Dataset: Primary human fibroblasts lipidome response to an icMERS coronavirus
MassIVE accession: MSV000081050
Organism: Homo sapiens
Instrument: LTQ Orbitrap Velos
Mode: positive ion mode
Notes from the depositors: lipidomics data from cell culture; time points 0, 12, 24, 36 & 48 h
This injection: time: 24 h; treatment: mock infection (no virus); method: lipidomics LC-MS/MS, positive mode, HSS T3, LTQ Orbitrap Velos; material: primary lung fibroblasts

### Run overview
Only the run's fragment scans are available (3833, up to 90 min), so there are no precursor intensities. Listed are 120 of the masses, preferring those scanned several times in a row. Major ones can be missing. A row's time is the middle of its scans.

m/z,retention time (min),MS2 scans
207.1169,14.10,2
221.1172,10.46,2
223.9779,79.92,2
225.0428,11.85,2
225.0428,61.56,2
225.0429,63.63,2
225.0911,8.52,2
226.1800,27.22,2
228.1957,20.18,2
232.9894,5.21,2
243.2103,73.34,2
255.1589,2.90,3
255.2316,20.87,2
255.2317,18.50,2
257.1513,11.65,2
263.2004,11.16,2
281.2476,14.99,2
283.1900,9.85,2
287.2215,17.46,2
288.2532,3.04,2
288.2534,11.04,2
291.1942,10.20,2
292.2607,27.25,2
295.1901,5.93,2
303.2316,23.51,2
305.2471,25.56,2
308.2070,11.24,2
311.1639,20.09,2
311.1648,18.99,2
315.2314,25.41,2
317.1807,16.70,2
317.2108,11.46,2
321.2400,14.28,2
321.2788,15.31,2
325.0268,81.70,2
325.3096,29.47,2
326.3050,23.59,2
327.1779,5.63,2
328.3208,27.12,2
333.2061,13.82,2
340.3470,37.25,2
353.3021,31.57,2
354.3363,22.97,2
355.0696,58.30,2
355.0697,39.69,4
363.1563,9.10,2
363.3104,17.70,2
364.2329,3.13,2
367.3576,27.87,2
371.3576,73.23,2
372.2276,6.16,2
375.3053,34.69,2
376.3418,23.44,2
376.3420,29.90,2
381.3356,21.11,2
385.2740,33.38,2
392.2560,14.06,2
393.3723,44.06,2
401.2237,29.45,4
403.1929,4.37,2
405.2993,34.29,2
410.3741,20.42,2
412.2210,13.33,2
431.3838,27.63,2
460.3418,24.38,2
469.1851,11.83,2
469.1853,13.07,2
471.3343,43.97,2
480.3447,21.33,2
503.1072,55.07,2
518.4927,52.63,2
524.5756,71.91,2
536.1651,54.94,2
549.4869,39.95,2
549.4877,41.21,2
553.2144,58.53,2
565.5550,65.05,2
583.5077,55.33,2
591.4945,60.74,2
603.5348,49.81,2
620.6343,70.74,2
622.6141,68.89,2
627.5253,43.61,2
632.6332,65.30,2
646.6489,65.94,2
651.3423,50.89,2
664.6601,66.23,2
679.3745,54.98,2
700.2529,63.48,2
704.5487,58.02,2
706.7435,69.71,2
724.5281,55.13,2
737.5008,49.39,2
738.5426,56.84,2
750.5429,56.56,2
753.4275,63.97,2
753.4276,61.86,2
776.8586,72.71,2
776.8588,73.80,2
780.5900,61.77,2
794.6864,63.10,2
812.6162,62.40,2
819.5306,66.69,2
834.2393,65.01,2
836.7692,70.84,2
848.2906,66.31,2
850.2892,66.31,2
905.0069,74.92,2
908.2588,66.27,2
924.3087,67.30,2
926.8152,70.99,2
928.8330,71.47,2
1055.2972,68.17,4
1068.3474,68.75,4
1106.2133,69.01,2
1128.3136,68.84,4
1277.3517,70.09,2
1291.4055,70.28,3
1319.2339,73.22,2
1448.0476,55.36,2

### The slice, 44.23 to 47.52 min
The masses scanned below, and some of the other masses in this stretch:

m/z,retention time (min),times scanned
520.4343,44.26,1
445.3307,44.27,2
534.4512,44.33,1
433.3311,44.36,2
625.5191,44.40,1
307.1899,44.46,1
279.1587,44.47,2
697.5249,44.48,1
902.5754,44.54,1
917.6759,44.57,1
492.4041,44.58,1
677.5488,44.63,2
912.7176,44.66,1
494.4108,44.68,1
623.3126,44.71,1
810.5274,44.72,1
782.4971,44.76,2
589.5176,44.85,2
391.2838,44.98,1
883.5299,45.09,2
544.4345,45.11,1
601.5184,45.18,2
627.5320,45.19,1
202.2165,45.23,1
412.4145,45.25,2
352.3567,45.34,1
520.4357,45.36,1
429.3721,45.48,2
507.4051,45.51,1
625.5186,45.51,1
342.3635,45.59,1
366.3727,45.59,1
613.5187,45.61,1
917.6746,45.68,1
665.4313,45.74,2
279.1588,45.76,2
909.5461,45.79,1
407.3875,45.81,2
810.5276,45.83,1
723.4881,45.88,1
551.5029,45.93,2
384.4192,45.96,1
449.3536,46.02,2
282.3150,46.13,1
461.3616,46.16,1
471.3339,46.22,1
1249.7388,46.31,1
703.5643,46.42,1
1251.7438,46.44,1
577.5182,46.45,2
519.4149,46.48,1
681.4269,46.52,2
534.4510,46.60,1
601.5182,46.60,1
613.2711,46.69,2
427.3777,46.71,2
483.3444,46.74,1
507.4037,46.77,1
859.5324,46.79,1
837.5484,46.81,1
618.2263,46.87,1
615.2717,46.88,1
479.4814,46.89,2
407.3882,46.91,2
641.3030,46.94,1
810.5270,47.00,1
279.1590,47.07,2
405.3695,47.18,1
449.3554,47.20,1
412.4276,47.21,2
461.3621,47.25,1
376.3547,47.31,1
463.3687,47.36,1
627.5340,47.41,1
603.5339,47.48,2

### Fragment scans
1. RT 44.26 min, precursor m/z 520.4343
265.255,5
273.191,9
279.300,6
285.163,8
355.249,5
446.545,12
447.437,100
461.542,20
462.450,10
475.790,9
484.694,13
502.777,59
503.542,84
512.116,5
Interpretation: Tentative composition C32H58NO4+. This scan alone may not settle the call. Some main peaks are unassigned, so the spectrum may be mixed.

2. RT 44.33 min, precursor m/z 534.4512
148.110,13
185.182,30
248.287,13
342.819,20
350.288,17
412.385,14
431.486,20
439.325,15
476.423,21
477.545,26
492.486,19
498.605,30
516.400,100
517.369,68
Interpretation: Tentative composition C33H60NO4+. Some main peaks are unassigned, so the spectrum may be mixed.

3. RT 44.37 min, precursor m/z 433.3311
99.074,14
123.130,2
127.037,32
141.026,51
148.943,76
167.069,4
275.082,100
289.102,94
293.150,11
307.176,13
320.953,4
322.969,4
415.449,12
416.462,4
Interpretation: Tentative composition C27H45O4+. This scan alone may not settle the call. Some main peaks are unassigned, so the spectrum may be mixed.

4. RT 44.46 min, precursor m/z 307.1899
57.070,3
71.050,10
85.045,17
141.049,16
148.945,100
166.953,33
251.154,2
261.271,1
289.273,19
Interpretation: Composition C18H27O4+; not identified further. This scan alone may not settle the call. Some main peaks are unassigned, so the spectrum may be mixed.

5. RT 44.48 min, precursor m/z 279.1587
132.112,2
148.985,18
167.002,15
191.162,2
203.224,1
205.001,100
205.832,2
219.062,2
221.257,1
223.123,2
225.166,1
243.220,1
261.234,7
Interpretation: Composition C16H23O4+; not identified further. This scan alone may not settle the call. Some main peaks are unassigned, so the spectrum may be mixed.

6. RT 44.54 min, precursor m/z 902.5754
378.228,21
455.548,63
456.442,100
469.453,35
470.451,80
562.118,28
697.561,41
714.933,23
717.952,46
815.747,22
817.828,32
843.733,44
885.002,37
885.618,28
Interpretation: Tentative composition C47H85NO13P+. Some main peaks are unassigned, so the spectrum may be mixed.

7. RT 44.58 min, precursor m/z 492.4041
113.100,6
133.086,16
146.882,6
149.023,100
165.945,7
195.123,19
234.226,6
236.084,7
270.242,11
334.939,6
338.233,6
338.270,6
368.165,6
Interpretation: Tentative composition C30H54NO4+. Estimated probability 0.80.

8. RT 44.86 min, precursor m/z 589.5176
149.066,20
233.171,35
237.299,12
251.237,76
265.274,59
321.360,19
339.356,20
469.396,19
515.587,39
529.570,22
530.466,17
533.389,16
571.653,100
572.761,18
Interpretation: Composition C38H69O4+; not identified further. This scan alone may not settle the call. Some main peaks are unassigned, so the spectrum may be mixed.

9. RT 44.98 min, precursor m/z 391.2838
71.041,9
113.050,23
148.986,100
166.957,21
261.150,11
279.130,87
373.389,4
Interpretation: Tentative composition C24H39O4+. This scan alone may not settle the call. Some main peaks are unassigned, so the spectrum may be mixed.

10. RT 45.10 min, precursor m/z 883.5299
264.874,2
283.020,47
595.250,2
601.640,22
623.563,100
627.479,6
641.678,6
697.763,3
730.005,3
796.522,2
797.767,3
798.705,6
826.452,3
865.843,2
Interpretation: Probably PI 36:3, C45H81O13P, as [M+Na]+. Estimated probability 0.75.

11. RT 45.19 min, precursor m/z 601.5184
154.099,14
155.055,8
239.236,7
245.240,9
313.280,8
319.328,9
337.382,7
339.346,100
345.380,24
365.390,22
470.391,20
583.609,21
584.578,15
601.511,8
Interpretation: Tentative composition C39H69O4+.

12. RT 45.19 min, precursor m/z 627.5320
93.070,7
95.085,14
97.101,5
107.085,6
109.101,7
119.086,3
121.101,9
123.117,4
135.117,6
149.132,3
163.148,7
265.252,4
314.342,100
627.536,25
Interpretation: Tentative composition C41H71O4+. Some main peaks are unassigned, so the spectrum may be mixed.

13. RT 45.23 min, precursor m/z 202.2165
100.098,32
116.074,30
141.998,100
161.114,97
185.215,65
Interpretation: Tentative composition C12H28NO+. Some main peaks are unassigned, so the spectrum may be mixed.

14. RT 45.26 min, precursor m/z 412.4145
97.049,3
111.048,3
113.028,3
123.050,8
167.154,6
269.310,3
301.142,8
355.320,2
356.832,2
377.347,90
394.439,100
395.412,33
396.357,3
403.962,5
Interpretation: Tentative composition C26H54NO2+. Some main peaks are unassigned, so the spectrum may be mixed.

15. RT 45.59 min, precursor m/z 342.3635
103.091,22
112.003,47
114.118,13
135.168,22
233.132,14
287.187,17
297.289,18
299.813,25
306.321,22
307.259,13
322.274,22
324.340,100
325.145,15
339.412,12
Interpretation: Fragments with one fitting formula: 112.003 C4H2NO3+. Formula: undetermined. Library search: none.

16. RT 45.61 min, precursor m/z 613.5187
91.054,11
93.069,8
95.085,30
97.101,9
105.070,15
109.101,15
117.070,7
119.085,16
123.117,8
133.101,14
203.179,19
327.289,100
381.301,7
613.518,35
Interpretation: Tentative composition C40H69O4+.

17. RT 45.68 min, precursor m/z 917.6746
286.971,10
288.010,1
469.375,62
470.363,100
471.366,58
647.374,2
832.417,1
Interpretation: Tentative composition C53H94N2O8P+. This scan alone may not settle the call. Estimated probability 0.70.

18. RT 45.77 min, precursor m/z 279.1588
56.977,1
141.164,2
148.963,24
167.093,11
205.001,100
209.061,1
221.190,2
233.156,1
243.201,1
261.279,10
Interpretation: Composition C16H23O4+; not identified further. This scan alone may not settle the call. Some main peaks are unassigned, so the spectrum may be mixed.

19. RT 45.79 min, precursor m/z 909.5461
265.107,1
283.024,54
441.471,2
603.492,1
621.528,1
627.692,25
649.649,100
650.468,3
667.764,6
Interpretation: Tentative composition C47H83NaO13P+. Some main peaks are unassigned, so the spectrum may be mixed.

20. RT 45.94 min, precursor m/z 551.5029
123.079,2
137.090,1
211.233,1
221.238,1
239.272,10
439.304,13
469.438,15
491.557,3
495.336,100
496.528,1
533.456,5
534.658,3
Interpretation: Composition C35H67O4+; not identified further. This scan alone may not settle the call. Some main peaks are unassigned, so the spectrum may be mixed.

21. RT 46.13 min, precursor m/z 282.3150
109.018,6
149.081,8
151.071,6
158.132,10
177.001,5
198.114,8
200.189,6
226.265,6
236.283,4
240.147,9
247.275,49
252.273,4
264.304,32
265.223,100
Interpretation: Tentative composition C19H40N+. This scan alone may not settle the call. Some main peaks are unassigned, so the spectrum may be mixed.

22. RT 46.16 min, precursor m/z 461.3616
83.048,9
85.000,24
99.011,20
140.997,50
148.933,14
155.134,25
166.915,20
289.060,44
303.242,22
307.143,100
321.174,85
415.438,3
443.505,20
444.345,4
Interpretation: Composition C29H49O4+; not identified further. This scan alone may not settle the call. Some main peaks are unassigned, so the spectrum may be mixed.

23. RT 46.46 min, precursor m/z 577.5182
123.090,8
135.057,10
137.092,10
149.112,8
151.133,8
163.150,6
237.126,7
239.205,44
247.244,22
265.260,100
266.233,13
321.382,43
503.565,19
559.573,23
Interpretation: Composition C37H69O4+; not identified further. This scan alone may not settle the call. Some main peaks are unassigned, so the spectrum may be mixed.

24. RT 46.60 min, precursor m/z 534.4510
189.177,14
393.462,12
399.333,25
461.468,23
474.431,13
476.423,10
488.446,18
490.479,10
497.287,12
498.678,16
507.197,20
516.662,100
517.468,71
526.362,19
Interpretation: Precursor loses CH2O2 to 488.446, C2H4O2 to 474.431. Assigned product ions: 488.446 C32H58NO2+, 474.431 C31H56NO2+. Tentative composition C33H60NO4+. Some main peaks are unassigned, so the spectrum may be mixed.

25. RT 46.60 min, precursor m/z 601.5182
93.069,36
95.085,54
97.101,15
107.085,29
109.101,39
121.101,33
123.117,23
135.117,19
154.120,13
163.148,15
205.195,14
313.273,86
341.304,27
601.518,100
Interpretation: Fragments: 313.273 C19H37O3+, 121.101 C9H13+, 109.101 C8H13+, 107.085 C8H11+, 95.085 C7H11+, 93.069 C7H9+. Tentative composition C39H69O4+.

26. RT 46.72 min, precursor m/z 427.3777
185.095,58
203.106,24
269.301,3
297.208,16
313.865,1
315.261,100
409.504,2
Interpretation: Composition C26H51O4+; not identified further. This scan alone may not settle the call. Some main peaks are unassigned, so the spectrum may be mixed.

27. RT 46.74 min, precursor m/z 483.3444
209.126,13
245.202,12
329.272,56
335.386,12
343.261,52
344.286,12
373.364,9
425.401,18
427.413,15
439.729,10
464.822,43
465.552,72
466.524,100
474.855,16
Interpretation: Composition C29H48NaO4+; not identified further. This scan alone may not settle the call. Some main peaks are unassigned, so the spectrum may be mixed.

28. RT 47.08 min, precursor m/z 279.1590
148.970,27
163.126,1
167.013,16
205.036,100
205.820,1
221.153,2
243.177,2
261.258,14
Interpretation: Composition C16H23O4+; not identified further. This scan alone may not settle the call. Some main peaks are unassigned, so the spectrum may be mixed.

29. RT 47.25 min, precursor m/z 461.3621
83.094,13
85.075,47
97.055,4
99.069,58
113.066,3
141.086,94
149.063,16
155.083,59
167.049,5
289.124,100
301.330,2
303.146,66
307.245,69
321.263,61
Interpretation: Tentative composition C29H49O4+. Another ion of the same compound would help confirm this. Some main peaks are unassigned, so the spectrum may be mixed.

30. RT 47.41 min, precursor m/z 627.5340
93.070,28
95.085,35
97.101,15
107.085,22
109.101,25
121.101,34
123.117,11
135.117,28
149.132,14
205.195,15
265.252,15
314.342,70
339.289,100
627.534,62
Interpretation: Peaks explained: 339.289 C21H39O3+, 121.101 C9H13+, 95.085 C7H11+. Tentative composition C41H71O4+.

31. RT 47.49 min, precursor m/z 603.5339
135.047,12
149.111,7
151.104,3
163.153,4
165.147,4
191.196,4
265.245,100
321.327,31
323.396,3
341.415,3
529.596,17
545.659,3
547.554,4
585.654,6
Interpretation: Composition C39H71O4+; not identified further. This scan alone may not settle the call. Some main peaks are unassigned, so the spectrum may be mixed.

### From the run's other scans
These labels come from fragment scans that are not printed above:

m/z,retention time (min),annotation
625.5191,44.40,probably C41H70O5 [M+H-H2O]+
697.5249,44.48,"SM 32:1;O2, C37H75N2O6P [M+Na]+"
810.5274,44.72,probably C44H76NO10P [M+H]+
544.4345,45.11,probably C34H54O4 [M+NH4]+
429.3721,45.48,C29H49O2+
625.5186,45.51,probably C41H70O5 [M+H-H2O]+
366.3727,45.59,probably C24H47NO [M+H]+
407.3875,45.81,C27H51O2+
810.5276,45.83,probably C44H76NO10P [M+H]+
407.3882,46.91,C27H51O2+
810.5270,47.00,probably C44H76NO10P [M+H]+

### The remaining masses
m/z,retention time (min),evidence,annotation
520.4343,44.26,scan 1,tentatively C32H58NO4+ (the spectrum may be mixed)
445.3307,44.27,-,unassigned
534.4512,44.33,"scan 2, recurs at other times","tentatively C33H60NO4+ (the spectrum may be mixed) (perhaps background, or a peak's tail)"
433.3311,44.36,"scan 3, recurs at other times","tentatively C27H45O4+ (the spectrum may be mixed) (perhaps background, or a peak's tail)"
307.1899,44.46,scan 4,probably C18H27O4+ (the spectrum may be mixed)
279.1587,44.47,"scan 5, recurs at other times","probably C16H23O4+ (the spectrum may be mixed) (perhaps background, or a peak's tail)"
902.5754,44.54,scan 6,tentatively C47H85NO13P+ (the spectrum may be mixed)
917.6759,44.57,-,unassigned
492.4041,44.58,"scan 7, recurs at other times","tentatively C30H54NO4+ (perhaps background, or a peak's tail)"
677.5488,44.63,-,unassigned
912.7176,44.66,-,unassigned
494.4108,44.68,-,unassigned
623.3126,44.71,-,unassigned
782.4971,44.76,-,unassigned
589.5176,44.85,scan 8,probably C38H69O4+ (the spectrum may be mixed)
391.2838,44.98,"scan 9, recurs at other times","tentatively C24H39O4+ (the spectrum may be mixed) (perhaps background, or a peak's tail)"
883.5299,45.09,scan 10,"likely PI 36:3, C45H81O13P [M+Na]+"
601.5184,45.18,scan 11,tentatively C39H69O4+
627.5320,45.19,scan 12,tentatively C41H71O4+ (the spectrum may be mixed)
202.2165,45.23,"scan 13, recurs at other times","tentatively C12H28NO+ (the spectrum may be mixed) (perhaps background, or a peak's tail)"
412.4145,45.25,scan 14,tentatively C26H54NO2+ (the spectrum may be mixed)
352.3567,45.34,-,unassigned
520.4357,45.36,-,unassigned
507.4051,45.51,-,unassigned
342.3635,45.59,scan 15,unassigned
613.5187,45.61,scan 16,tentatively C40H69O4+
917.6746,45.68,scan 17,tentatively C53H94N2O8P+
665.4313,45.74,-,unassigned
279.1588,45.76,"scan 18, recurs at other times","probably C16H23O4+ (the spectrum may be mixed) (perhaps background, or a peak's tail)"
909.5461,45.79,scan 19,tentatively C47H83NaO13P+ (the spectrum may be mixed)
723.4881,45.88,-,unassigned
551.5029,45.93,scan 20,probably C35H67O4+ (the spectrum may be mixed)
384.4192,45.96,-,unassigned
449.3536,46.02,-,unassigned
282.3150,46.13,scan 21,tentatively C19H40N+ (the spectrum may be mixed)
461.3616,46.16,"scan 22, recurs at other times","probably C29H49O4+ (the spectrum may be mixed) (perhaps background, or a peak's tail)"
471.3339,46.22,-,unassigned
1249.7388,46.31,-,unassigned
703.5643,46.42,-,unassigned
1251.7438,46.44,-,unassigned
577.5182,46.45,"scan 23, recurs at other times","probably C37H69O4+ (the spectrum may be mixed) (perhaps background, or a peak's tail)"
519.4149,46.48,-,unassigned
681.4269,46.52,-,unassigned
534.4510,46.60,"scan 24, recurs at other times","tentatively C33H60NO4+ (the spectrum may be mixed) (perhaps background, or a peak's tail)"
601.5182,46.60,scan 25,tentatively C39H69O4+
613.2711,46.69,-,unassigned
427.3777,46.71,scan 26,probably C26H51O4+ (the spectrum may be mixed)
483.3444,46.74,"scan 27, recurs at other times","probably C29H48NaO4+ (the spectrum may be mixed) (perhaps background, or a peak's tail)"
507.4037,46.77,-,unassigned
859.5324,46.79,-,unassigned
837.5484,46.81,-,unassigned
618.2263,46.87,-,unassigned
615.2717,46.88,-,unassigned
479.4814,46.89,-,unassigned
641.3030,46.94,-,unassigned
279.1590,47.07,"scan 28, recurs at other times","probably C16H23O4+ (the spectrum may be mixed) (perhaps background, or a peak's tail)"
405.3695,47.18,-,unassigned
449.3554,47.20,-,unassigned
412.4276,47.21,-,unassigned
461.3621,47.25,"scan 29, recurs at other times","tentatively C29H49O4+ (the spectrum may be mixed) (perhaps background, or a peak's tail)"
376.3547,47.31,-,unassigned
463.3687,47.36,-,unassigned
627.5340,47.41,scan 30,tentatively C41H71O4+
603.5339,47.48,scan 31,probably C39H71O4+ (the spectrum may be mixed)